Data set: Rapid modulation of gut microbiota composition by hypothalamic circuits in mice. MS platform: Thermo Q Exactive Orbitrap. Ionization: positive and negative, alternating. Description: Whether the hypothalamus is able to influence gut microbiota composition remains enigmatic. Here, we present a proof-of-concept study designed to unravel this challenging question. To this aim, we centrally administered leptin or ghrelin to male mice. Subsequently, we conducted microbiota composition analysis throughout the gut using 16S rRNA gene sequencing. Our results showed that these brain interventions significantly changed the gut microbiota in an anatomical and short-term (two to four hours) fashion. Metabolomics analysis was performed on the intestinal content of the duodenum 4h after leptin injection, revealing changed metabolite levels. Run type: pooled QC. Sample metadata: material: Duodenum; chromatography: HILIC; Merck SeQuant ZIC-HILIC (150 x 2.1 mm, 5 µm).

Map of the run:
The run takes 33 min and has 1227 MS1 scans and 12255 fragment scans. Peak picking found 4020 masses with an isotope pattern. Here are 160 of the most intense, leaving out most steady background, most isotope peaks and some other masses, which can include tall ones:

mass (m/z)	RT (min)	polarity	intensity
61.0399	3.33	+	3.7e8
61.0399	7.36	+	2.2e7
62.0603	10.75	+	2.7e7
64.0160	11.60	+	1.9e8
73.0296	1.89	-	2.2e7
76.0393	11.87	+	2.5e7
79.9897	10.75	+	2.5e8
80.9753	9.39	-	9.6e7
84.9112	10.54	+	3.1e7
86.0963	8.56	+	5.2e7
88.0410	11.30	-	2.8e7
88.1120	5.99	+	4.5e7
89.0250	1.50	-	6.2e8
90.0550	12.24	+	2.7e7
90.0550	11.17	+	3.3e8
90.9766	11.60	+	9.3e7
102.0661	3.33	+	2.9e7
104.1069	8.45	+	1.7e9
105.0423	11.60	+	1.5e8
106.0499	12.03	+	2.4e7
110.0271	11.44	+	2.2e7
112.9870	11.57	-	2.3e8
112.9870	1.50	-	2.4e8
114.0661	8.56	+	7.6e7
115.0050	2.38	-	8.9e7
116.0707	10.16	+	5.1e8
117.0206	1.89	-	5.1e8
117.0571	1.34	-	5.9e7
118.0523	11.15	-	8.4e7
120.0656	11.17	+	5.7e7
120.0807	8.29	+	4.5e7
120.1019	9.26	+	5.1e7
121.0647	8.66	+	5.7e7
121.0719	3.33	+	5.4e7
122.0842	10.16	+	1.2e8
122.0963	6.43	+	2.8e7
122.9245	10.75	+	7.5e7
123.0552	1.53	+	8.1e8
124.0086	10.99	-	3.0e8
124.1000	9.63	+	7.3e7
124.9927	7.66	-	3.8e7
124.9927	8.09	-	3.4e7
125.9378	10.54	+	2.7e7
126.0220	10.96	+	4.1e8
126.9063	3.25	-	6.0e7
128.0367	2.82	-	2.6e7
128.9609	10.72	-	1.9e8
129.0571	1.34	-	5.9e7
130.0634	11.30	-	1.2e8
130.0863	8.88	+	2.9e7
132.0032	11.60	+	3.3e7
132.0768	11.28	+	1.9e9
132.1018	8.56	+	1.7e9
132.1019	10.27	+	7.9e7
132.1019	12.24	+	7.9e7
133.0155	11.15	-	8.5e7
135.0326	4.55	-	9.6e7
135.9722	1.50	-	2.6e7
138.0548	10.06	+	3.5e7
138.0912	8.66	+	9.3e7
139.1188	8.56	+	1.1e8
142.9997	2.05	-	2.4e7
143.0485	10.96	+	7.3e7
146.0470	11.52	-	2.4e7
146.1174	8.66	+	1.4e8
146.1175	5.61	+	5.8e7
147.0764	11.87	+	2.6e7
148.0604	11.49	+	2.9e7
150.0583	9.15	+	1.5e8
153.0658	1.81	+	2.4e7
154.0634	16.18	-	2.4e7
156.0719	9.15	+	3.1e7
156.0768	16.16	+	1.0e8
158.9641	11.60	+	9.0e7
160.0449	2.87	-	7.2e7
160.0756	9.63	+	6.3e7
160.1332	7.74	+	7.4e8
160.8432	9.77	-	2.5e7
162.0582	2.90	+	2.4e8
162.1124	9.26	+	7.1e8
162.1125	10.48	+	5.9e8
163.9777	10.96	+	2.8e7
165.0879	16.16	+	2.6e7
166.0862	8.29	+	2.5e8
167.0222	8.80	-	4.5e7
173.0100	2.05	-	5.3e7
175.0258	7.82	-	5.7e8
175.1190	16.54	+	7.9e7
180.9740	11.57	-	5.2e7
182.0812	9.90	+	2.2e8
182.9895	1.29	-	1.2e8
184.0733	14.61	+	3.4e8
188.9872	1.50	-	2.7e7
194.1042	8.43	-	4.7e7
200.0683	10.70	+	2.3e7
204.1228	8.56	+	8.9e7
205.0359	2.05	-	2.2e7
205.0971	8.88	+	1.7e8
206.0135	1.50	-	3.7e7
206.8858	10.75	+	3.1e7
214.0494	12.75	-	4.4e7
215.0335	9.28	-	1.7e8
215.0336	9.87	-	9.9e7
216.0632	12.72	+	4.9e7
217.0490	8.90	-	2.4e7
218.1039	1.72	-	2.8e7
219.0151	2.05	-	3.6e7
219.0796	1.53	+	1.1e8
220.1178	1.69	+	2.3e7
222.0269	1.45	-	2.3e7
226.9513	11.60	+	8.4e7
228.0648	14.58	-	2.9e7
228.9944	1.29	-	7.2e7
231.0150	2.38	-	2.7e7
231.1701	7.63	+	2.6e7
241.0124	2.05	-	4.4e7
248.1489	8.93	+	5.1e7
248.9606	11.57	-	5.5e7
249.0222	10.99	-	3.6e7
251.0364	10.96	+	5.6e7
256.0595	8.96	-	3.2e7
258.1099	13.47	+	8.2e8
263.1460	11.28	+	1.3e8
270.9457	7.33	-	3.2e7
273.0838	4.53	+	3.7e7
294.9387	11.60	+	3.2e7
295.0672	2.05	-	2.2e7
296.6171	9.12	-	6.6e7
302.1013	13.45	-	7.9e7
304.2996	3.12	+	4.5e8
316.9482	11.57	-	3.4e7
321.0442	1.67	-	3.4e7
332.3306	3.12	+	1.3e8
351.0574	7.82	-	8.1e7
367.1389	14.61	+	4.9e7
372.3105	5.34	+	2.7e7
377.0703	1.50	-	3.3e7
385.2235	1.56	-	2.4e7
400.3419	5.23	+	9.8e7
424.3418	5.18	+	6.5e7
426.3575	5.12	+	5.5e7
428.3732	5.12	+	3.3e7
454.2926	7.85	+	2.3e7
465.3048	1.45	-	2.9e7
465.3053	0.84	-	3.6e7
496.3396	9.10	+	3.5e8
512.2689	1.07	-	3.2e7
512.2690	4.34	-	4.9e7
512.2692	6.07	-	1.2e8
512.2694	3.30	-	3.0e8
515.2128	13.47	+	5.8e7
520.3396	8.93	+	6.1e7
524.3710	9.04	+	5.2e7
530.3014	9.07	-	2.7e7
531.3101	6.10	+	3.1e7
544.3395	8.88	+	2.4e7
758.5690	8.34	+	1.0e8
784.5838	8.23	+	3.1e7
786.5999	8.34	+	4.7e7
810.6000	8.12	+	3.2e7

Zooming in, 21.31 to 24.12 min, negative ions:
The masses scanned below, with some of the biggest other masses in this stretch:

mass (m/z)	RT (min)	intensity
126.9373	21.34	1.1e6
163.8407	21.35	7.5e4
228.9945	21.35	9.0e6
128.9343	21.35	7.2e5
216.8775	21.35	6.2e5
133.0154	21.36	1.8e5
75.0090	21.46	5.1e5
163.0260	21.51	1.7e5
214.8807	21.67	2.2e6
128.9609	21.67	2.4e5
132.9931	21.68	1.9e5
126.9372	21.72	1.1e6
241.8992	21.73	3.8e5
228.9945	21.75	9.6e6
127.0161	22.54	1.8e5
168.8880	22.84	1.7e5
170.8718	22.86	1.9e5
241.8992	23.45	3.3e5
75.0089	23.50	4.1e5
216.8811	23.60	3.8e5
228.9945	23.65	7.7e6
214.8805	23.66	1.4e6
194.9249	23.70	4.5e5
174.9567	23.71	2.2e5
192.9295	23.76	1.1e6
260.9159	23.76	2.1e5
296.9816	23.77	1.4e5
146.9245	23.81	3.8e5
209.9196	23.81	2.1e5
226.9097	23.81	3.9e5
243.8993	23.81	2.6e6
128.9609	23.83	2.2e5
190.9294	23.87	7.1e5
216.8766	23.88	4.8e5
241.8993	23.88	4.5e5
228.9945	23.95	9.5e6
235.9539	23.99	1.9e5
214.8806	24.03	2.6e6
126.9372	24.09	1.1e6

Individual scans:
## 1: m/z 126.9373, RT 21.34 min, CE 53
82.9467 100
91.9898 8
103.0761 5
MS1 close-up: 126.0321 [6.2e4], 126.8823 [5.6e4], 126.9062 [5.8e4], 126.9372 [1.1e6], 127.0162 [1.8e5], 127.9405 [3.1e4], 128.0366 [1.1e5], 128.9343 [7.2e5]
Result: Reads as inorganic or metal-containing ion. A better scan would help confirm this. Confidence 0.78.

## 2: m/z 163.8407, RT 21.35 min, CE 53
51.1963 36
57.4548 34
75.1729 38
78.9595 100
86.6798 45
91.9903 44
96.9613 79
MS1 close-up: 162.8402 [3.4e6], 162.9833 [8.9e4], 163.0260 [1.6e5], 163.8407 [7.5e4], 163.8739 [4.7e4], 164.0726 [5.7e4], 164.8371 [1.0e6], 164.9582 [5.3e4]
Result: Reads as inorganic or metal-containing ion. Confidence 0.80. The spectrum may be mixed.

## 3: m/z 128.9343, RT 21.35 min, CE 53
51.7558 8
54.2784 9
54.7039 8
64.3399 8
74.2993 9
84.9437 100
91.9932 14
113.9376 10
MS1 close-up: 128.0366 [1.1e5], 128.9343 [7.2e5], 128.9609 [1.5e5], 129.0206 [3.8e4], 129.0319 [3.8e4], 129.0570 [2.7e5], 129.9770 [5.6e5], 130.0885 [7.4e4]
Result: Reads as inorganic or metal-containing ion. A better scan would help confirm this. Confidence 0.78.

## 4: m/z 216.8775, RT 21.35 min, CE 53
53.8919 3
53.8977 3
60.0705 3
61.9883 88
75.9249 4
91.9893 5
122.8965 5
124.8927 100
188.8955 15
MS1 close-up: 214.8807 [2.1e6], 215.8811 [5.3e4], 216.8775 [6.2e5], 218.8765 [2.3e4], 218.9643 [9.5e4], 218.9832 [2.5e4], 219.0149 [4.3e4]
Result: Reads as inorganic or metal-containing ion. Confidence 0.80.

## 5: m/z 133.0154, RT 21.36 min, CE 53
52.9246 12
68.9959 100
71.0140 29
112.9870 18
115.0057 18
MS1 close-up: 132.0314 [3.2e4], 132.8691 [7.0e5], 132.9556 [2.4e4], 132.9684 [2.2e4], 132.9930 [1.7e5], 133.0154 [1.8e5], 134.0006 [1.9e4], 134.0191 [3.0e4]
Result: Fragments with one fitting formula: 71.0140 C3H3O2-. The spectrum may be mixed.

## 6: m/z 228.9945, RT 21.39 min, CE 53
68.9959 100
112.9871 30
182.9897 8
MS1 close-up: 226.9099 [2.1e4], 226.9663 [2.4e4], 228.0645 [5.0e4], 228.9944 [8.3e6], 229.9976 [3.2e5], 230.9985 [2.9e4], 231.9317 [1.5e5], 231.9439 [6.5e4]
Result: Tentative composition C4H3F6O4-. Confidence 0.84.
Fragment ions:
68.9959 = CF3-
182.9897 = C3HF6O2- (CH2O2 lost)

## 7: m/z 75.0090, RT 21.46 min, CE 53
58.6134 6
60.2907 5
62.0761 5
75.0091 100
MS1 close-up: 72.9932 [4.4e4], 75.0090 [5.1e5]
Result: Composition C2H3O3-; not identified further. A better scan would help confirm this.

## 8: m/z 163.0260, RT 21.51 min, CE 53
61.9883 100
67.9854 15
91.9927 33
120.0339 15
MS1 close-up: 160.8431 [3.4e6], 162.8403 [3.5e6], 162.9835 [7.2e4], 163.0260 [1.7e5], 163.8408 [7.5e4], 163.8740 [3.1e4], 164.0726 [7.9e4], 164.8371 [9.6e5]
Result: Tentative composition C6H3N4O2-. The spectrum may be mixed.

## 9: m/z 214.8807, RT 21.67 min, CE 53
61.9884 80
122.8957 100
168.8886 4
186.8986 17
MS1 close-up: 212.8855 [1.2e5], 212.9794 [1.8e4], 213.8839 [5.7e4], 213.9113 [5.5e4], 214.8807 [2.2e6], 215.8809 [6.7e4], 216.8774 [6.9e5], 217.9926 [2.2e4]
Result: Reads as inorganic or metal-containing ion. Confidence 0.80.

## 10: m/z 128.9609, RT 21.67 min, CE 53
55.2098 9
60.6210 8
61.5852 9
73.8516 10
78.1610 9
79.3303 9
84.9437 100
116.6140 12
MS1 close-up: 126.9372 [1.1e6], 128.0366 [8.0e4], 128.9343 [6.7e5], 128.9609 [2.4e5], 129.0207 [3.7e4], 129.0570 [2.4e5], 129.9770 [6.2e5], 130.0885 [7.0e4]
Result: Reads as inorganic or metal-containing ion. A better scan would help confirm this. Confidence 0.78. The spectrum may be mixed.

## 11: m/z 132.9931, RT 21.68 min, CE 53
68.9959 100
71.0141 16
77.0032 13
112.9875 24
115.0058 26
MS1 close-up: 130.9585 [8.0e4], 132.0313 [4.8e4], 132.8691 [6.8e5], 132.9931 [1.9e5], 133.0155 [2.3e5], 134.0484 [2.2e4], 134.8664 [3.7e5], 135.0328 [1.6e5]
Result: Fragments with one fitting formula: 71.0141 C3H3O2-. The spectrum may be mixed.

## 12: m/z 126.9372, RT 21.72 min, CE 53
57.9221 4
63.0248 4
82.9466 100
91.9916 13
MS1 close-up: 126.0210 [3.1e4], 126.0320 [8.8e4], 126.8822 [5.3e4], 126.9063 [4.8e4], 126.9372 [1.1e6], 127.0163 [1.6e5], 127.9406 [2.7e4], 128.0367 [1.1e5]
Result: Reads as inorganic or metal-containing ion. Confidence 0.65.

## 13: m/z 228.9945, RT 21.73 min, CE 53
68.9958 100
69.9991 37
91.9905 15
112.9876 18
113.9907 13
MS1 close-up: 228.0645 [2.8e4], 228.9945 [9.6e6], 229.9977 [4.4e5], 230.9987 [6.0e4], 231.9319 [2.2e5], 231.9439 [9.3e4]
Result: Tentative composition C4H3F6O4-. A better scan would help confirm this. Confidence 0.83.
Fragment ions:
68.9958 = CF3-

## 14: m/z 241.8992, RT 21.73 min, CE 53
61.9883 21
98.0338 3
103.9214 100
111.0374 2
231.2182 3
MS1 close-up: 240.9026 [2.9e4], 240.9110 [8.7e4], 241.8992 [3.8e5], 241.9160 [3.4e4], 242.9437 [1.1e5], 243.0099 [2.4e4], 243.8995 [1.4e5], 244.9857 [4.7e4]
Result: Reads as inorganic or metal-containing ion. A better scan would help confirm this. Confidence 0.78.

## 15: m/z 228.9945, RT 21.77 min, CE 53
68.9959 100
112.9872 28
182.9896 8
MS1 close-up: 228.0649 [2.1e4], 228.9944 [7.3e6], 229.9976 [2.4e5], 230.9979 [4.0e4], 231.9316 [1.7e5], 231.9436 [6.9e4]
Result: Tentative composition C4H3F6O4-. Confidence 0.84.
Fragment ions:
68.9959 = CF3-
182.9896 = C3HF6O2- (CH2O2 lost)

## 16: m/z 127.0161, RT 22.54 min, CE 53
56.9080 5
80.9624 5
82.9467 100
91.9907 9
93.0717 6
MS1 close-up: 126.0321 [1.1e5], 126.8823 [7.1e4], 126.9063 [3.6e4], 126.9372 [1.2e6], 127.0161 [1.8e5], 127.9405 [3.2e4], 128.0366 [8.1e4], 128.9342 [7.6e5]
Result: Reads as inorganic or metal-containing ion. Confidence 0.65. The spectrum may be mixed.

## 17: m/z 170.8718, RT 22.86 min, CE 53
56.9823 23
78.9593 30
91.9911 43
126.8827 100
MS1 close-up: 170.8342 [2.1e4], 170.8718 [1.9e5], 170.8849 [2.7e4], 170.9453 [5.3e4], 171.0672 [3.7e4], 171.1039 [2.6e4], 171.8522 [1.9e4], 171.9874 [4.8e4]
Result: Reads as inorganic or metal-containing ion. Confidence 0.80.

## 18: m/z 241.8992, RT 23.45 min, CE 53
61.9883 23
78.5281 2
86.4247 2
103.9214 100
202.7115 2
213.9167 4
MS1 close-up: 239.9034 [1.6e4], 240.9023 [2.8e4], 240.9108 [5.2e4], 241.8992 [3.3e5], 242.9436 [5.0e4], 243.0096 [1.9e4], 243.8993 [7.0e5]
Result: Reads as inorganic or metal-containing ion. Confidence 0.80.

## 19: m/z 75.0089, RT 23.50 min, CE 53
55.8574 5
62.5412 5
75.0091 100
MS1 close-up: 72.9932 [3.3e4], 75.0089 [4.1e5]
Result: Composition C2H3O3-; not identified further. A better scan would help confirm this.

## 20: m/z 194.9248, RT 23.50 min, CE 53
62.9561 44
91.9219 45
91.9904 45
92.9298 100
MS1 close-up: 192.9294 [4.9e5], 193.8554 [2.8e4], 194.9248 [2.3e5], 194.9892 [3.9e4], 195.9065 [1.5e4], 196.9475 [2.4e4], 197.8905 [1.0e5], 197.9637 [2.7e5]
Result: Reads as inorganic or metal-containing ion. Confidence 0.65.

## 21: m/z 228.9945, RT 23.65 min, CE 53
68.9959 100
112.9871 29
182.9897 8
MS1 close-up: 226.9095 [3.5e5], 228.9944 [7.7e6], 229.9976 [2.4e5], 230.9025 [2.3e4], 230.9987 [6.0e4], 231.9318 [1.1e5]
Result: Tentative composition C4H3F6O4-. Confidence 0.84.
Fragment ions:
68.9959 = CF3-
182.9897 = C3HF6O2- (CH2O2 lost)

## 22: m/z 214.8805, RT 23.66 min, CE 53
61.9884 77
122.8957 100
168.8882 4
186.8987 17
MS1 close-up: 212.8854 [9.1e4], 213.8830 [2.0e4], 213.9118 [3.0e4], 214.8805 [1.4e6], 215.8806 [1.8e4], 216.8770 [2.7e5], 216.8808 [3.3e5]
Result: Reads as inorganic or metal-containing ion. Confidence 0.80.

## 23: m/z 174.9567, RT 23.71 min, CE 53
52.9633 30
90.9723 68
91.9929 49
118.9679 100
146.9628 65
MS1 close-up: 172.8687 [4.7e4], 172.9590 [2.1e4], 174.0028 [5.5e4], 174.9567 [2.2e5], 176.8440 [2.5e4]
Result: Tentative composition C2H5ClO5P-. Confidence 0.52.
Fragment ions:
118.9679 = H5ClO3P- (C2O2 lost)
146.9628 = CH5ClO4P- (CO lost)

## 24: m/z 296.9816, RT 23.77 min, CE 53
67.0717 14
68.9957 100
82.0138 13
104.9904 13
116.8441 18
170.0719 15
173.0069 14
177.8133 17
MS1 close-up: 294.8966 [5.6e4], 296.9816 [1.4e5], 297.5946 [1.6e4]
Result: Tentative composition C5H4F6NaO6-. Another ion of the same compound would help confirm this. Confidence 0.66.
Fragment ions:
173.0069 = C4H4F3O4-

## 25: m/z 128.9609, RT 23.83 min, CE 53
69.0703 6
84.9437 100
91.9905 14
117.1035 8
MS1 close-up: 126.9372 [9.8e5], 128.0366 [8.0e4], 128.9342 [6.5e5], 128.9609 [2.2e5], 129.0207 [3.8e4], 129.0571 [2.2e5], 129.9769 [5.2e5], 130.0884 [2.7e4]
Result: Reads as inorganic or metal-containing ion. A better scan would help confirm this. Confidence 0.78. The spectrum may be mixed.

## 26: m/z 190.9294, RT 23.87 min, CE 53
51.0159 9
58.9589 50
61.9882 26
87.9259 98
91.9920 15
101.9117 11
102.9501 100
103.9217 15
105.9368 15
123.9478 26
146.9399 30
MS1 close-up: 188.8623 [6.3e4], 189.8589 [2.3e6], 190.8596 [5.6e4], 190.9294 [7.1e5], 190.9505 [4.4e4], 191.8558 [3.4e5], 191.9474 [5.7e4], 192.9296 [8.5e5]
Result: Reads as inorganic or metal-containing ion. Confidence 0.80.

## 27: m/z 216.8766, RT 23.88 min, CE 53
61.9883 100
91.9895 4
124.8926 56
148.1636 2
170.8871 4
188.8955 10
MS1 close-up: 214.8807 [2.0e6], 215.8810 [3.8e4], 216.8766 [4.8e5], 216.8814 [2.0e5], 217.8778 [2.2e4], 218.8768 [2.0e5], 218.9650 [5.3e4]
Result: Reads as inorganic or metal-containing ion. Confidence 0.80.

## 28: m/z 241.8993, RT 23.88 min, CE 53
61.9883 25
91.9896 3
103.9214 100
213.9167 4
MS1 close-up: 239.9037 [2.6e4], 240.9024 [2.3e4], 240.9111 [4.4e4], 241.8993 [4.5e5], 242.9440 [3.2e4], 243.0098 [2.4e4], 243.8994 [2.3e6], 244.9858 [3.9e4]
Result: Reads as inorganic or metal-containing ion. Confidence 0.80.

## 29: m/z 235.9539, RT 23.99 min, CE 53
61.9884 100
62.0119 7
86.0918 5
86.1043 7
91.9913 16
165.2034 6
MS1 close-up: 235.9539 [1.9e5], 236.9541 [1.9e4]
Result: Ranked ion formulas (unconfirmed): C5H3ClN3O4S-, score 0.09.

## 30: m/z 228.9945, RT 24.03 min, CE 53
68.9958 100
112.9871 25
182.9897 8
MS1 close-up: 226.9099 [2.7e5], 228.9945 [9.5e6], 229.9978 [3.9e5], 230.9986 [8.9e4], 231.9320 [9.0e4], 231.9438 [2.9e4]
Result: Tentative composition C4H3F6O4-. Confidence 0.84.
Fragment ions:
68.9958 = CF3-
182.9897 = C3HF6O2- (CH2O2 lost)

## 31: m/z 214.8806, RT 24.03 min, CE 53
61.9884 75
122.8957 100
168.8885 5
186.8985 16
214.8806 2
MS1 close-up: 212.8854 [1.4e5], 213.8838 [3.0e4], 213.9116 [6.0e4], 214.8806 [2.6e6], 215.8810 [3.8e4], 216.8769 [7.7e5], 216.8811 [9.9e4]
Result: Reads as inorganic or metal-containing ion. Confidence 0.80.

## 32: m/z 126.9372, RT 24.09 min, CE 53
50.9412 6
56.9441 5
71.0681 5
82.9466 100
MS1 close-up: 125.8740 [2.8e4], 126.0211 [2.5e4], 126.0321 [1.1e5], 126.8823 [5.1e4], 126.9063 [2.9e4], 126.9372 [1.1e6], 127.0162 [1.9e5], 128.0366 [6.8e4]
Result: Reads as inorganic or metal-containing ion. Confidence 0.65.

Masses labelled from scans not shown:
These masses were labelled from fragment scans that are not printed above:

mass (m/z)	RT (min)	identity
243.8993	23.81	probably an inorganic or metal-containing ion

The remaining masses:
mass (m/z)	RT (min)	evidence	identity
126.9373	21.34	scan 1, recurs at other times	probably an inorganic or metal-containing ion (perhaps background, or a peak's tail)
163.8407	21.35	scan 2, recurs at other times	probably an inorganic or metal-containing ion (perhaps background, or a peak's tail)
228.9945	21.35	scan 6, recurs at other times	tentatively C4H3F6O4- (perhaps background, or a peak's tail)
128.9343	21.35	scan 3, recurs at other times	probably an inorganic or metal-containing ion (perhaps background, or a peak's tail)
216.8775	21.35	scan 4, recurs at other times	probably an inorganic or metal-containing ion (perhaps background, or a peak's tail)
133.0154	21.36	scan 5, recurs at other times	not assigned (perhaps background, or a peak's tail)
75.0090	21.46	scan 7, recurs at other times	probably C2H3O3- (perhaps background, or a peak's tail)
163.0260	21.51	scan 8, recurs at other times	tentatively C6H3N4O2- (the spectrum may be mixed) (perhaps background, or a peak's tail)
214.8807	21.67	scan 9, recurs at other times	probably an inorganic or metal-containing ion (perhaps background, or a peak's tail)
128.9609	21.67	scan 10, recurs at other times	probably an inorganic or metal-containing ion (perhaps background, or a peak's tail)
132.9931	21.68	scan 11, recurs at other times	not assigned (perhaps background, or a peak's tail)
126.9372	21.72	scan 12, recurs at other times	probably an inorganic or metal-containing ion (perhaps background, or a peak's tail)
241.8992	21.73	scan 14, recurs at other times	probably an inorganic or metal-containing ion (perhaps background, or a peak's tail)
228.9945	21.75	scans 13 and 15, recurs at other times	tentatively C4H3F6O4- (perhaps background, or a peak's tail)
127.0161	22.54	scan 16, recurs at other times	probably an inorganic or metal-containing ion (perhaps background, or a peak's tail)
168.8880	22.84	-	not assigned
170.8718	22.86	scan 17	probably an inorganic or metal-containing ion
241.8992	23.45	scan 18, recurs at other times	probably an inorganic or metal-containing ion (perhaps background, or a peak's tail)
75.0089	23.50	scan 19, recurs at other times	probably C2H3O3- (perhaps background, or a peak's tail)
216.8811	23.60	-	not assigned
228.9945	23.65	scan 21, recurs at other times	tentatively C4H3F6O4- (perhaps background, or a peak's tail)
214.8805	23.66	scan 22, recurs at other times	probably an inorganic or metal-containing ion (perhaps background, or a peak's tail)
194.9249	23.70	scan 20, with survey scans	probably an isotope peak of 192.9295
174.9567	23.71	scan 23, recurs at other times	tentatively C2H5ClO5P- (perhaps background, or a peak's tail)
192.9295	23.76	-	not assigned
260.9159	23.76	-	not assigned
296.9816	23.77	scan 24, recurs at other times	tentatively C5H4F6NaO6- (perhaps background, or a peak's tail)
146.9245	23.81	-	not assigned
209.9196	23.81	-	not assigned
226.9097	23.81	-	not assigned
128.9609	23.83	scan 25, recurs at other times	probably an inorganic or metal-containing ion (perhaps background, or a peak's tail)
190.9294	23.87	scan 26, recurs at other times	probably an inorganic or metal-containing ion (perhaps background, or a peak's tail)
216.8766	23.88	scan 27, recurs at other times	probably an inorganic or metal-containing ion (perhaps background, or a peak's tail)
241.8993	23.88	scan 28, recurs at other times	probably an inorganic or metal-containing ion (perhaps background, or a peak's tail)
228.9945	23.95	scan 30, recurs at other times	tentatively C4H3F6O4- (perhaps background, or a peak's tail)
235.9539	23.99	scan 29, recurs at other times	not assigned (perhaps background, or a peak's tail)
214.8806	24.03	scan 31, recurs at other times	probably an inorganic or metal-containing ion (perhaps background, or a peak's tail)
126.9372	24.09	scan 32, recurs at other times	probably an inorganic or metal-containing ion (perhaps background, or a peak's tail)